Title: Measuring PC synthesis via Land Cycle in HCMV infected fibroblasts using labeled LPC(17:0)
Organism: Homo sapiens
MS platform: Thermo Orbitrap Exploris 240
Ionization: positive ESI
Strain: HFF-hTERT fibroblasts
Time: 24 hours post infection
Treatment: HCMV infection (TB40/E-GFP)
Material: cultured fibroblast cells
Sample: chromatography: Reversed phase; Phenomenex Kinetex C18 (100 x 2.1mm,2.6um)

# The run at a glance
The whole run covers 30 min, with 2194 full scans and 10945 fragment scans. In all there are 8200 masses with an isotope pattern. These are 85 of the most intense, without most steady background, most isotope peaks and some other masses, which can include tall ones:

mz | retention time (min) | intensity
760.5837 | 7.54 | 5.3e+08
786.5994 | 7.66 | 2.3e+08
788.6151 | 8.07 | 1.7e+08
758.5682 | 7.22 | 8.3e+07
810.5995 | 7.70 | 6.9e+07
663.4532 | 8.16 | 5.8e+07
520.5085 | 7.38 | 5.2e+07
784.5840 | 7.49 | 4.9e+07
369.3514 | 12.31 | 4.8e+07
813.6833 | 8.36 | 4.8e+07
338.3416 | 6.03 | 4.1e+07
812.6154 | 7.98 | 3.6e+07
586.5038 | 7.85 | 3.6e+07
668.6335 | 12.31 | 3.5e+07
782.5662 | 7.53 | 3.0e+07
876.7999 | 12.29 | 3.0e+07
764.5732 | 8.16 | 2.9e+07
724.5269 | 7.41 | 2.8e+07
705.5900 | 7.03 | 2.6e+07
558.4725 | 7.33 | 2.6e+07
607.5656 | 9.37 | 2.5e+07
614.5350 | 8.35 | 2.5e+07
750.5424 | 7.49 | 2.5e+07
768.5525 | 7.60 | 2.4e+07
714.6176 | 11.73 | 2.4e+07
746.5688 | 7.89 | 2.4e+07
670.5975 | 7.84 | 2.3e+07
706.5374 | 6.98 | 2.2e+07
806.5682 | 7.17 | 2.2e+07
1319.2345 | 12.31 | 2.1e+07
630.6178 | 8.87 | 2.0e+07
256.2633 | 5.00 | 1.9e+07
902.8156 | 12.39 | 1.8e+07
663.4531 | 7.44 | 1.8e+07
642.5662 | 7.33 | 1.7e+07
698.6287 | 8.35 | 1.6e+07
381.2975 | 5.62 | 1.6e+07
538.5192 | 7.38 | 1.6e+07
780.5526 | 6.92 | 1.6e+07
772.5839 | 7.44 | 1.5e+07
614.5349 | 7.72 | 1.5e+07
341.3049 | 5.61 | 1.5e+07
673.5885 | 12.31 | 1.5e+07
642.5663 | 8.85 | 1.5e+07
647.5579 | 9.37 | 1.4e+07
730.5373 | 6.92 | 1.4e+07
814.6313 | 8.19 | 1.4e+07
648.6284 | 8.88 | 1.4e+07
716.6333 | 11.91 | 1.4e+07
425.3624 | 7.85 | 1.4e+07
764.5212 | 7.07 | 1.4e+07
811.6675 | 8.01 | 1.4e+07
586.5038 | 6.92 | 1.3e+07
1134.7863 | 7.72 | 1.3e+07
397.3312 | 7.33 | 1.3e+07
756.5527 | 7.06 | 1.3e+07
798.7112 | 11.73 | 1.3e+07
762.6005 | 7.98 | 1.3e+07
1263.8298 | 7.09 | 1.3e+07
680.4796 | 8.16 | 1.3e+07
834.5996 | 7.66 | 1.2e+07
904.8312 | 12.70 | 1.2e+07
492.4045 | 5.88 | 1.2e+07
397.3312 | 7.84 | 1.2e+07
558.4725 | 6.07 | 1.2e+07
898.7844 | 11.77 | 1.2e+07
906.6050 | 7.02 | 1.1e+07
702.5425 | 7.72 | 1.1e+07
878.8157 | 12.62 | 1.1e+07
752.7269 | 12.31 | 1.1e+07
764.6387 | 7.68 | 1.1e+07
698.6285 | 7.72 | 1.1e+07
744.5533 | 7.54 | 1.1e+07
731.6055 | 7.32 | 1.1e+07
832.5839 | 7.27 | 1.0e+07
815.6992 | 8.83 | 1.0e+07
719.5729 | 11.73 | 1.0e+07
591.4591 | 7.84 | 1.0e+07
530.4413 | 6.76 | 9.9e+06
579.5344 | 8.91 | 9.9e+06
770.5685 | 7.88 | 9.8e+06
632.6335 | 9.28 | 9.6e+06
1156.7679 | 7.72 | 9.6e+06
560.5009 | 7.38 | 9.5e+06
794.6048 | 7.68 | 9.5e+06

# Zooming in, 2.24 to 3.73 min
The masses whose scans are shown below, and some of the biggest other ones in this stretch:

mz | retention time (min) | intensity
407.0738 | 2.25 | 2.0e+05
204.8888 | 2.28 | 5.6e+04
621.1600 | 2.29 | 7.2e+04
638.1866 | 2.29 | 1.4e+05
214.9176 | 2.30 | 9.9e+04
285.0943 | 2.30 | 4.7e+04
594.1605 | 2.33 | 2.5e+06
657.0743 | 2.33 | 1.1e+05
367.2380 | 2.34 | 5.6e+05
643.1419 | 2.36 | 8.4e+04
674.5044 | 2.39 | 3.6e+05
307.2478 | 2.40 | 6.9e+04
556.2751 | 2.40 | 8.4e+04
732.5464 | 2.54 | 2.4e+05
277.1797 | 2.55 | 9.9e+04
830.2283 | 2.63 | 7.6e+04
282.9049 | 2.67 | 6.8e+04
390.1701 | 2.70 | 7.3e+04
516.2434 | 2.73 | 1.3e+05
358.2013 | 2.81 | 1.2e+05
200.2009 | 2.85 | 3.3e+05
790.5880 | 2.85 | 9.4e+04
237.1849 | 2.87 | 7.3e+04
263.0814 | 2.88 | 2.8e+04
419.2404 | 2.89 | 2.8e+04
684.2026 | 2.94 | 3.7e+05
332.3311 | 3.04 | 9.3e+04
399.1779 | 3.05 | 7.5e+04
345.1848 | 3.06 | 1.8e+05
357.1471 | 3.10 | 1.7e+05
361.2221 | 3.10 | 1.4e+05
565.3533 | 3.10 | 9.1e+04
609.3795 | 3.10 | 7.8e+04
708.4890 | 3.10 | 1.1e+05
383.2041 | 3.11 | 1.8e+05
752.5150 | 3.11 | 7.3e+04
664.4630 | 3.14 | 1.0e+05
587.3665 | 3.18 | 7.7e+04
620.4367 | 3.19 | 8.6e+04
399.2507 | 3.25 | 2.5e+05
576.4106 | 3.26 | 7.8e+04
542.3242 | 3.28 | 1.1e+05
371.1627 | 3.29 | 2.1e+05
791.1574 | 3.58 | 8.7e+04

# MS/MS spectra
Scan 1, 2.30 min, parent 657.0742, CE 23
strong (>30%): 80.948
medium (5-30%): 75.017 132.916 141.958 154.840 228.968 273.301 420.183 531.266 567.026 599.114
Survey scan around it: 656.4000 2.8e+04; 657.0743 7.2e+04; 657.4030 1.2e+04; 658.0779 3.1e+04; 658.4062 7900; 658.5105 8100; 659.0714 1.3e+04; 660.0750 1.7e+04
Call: Likely inorganic or metal-containing ion. A better scan would help confirm this. Confidence 0.78.

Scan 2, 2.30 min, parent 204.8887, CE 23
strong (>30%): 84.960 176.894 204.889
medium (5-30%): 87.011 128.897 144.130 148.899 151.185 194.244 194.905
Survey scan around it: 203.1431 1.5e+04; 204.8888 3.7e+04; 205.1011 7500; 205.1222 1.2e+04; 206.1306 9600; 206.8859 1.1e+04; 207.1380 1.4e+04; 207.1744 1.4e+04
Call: Likely inorganic or metal-containing ion. Confidence 0.65.

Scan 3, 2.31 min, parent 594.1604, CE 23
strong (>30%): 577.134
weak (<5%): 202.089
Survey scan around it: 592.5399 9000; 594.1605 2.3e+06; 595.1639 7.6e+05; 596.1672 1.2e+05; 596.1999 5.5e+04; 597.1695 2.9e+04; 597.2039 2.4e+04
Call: Best ion formula, uncertain: C30H28NO12+. Confidence 0.60.
Peak assignments:
- m/z 577.134 C30H25O12+ (loss of NH3)

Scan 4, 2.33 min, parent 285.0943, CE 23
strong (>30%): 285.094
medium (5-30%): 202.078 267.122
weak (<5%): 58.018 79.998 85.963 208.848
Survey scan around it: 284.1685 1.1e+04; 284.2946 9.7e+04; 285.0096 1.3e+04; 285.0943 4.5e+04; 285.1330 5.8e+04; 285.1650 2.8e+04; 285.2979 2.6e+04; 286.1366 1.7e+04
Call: Candidate ion formulas, none certain: C17H17O2S+, score 0.14. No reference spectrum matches. The spectrum may be mixed.

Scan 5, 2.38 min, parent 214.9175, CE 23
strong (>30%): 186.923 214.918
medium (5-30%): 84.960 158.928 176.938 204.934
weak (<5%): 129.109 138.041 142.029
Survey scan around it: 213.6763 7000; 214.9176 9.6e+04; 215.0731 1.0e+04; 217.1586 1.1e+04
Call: Likely inorganic or metal-containing ion. Confidence 0.80.

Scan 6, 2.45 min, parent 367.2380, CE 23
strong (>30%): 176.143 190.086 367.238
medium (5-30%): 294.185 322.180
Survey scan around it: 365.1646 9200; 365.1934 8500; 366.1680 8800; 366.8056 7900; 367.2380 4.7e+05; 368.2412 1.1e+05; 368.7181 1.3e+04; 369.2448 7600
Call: 2-Benzyl-2-dimethylamino-1-(4-morpholinophenyl)-1-butanone, CCC(Cc1ccccc1)(C(=O)c1ccc(N2CCOCC2)cc1)N(C)C; C23H30N2O2, [M+H]+. No standard was run. Confidence 0.93.
Candidates for C23H30N2O2 [M+H]+, with the chance of each:
- 2-Benzyl-2-dimethylamino-1-(4-morpholinophenyl)-1-butanone, CCC(Cc1ccccc1)(C(=O)c1ccc(N2CCOCC2)cc1)N(C)C: 93%
- other: 7%
Peak assignments:
- m/z 367.238 precursor
- m/z 322.180 C21H24NO2+ (loss of C2H7N)
- m/z 294.185 C20H24NO+ (loss of C3H7NO)
- m/z 190.086 C11H12NO2+ (piece *C(=O)c1ccc(N2CCOCC2)cc1)
- m/z 176.143 C12H18N+ (piece *C(CC)(Cc1ccccc1)N(C)C)

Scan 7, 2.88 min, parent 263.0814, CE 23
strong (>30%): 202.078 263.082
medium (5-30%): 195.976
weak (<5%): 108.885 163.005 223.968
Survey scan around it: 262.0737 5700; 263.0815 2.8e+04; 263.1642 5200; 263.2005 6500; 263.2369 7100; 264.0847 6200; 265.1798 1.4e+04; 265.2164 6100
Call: Best ion formula, uncertain: C16H11N2O2+.

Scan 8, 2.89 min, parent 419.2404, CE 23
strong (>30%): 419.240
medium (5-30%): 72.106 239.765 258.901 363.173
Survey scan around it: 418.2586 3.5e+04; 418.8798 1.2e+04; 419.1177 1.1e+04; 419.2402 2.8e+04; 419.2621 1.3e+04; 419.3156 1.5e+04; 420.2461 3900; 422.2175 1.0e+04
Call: Best ion formula, uncertain: C22H36NaO6+. This ion alone may not settle the call. The spectrum may be mixed.

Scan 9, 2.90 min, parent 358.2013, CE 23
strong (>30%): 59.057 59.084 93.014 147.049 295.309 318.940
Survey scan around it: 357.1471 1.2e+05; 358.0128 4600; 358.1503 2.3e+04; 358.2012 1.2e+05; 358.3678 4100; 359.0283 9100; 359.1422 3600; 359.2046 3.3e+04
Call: Best ion formula, uncertain: C21H28NO4+. A better scan would help confirm this.

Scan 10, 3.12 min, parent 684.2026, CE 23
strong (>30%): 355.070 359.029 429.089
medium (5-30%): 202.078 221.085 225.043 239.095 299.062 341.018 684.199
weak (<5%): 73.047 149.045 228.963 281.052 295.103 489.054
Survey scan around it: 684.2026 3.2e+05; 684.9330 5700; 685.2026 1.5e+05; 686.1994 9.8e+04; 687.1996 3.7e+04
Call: Likely siloxane background ion. Confidence 0.95.

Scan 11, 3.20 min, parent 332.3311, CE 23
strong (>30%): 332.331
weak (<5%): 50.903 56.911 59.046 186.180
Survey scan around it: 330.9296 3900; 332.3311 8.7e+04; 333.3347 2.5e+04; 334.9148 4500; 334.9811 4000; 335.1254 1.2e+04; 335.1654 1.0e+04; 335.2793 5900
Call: Best ion formula, uncertain: C23H42N+.

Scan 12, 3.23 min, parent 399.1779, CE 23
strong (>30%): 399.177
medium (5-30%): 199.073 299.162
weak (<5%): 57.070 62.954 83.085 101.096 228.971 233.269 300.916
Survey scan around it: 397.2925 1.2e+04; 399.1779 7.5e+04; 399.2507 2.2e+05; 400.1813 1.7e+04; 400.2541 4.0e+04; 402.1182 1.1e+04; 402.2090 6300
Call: Best ion formula, uncertain: C21H28NaO6+. A better scan would help confirm this. Confidence 0.84. The spectrum may be mixed.
Peak assignments:
- m/z 399.177 precursor
- m/z 299.162 C17H24NaO3+
- m/z 199.073 C11H12NaO2+
- m/z 101.096 C6H13O+
- m/z 83.085 C6H11+
- m/z 57.070 C4H9+

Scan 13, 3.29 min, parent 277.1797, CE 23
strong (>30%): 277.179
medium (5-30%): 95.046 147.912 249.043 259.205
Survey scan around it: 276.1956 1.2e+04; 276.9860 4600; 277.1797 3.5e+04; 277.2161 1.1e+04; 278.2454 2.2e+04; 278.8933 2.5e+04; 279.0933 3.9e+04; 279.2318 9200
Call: Best ion formula, uncertain: C17H25O3+. A better scan would help confirm this.

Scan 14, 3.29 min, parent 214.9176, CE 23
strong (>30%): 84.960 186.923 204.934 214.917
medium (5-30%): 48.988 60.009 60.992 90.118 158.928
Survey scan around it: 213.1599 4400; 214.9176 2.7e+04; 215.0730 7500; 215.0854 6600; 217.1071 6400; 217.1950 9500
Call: Likely inorganic or metal-containing ion. Confidence 0.80.

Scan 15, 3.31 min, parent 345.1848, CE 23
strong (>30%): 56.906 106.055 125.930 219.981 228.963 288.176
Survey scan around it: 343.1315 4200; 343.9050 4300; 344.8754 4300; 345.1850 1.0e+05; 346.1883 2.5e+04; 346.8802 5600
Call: Best ion formula, uncertain: C24H25O2+. A better scan would help confirm this. Much of the strong signal is not assigned to this ion.

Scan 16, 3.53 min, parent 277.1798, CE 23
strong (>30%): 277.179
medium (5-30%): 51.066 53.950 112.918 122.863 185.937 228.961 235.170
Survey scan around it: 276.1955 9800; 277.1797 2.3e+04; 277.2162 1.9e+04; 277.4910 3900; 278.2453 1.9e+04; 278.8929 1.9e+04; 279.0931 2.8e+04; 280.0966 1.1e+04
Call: Best ion formula, uncertain: C17H25O3+. A better scan would help confirm this.

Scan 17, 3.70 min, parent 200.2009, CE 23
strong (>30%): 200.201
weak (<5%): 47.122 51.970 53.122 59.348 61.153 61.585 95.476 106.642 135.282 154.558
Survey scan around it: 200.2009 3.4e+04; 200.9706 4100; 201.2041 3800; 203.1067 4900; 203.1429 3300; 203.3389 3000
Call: Best ion formula, uncertain: C12H26NO+. A better scan would help confirm this.

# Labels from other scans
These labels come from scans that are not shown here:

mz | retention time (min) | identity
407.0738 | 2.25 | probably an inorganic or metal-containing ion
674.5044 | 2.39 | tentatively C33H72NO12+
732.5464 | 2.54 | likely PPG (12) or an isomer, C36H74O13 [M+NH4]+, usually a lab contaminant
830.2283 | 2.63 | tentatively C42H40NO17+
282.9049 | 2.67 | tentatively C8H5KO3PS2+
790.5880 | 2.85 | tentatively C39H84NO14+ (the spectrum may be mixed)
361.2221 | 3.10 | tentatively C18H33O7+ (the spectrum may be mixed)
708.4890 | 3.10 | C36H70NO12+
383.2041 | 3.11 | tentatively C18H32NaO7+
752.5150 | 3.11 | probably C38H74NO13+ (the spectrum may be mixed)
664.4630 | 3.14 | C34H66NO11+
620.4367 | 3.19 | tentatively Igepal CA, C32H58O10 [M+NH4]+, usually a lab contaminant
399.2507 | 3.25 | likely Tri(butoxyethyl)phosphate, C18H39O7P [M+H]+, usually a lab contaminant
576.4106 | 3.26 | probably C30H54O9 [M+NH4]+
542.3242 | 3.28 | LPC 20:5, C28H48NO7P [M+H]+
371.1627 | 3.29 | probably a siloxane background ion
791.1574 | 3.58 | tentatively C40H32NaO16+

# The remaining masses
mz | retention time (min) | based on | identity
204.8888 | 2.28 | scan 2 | probably an inorganic or metal-containing ion
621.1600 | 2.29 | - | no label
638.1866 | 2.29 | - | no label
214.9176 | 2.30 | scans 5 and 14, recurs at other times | probably an inorganic or metal-containing ion (perhaps background, or a peak's tail)
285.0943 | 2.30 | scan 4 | no label
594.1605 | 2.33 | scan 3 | tentatively C30H28NO12+
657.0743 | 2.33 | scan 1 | probably an inorganic or metal-containing ion
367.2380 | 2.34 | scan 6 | 2-Benzyl-2-dimethylamino-1-(4-morpholinophenyl)-1-butanone, C23H30N2O2 [M+H]+, usually a lab contaminant
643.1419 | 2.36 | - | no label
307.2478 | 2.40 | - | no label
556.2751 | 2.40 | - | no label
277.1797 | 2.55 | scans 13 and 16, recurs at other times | tentatively C17H25O3+ (perhaps background, or a peak's tail)
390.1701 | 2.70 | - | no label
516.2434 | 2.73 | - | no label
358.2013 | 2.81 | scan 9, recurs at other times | tentatively C21H28NO4+ (perhaps background, or a peak's tail)
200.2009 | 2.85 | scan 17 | tentatively C12H26NO+
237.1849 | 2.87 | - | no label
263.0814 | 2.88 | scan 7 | tentatively C16H11N2O2+
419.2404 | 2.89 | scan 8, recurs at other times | tentatively C22H36NaO6+ (the spectrum may be mixed) (perhaps background, or a peak's tail)
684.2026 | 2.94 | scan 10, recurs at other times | probably a siloxane background ion (perhaps background, or a peak's tail)
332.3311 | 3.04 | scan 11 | tentatively C23H42N+
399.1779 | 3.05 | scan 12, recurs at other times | tentatively C21H28NaO6+ (the spectrum may be mixed) (perhaps background, or a peak's tail)
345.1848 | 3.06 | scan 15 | tentatively C24H25O2+ (the spectrum may be mixed)
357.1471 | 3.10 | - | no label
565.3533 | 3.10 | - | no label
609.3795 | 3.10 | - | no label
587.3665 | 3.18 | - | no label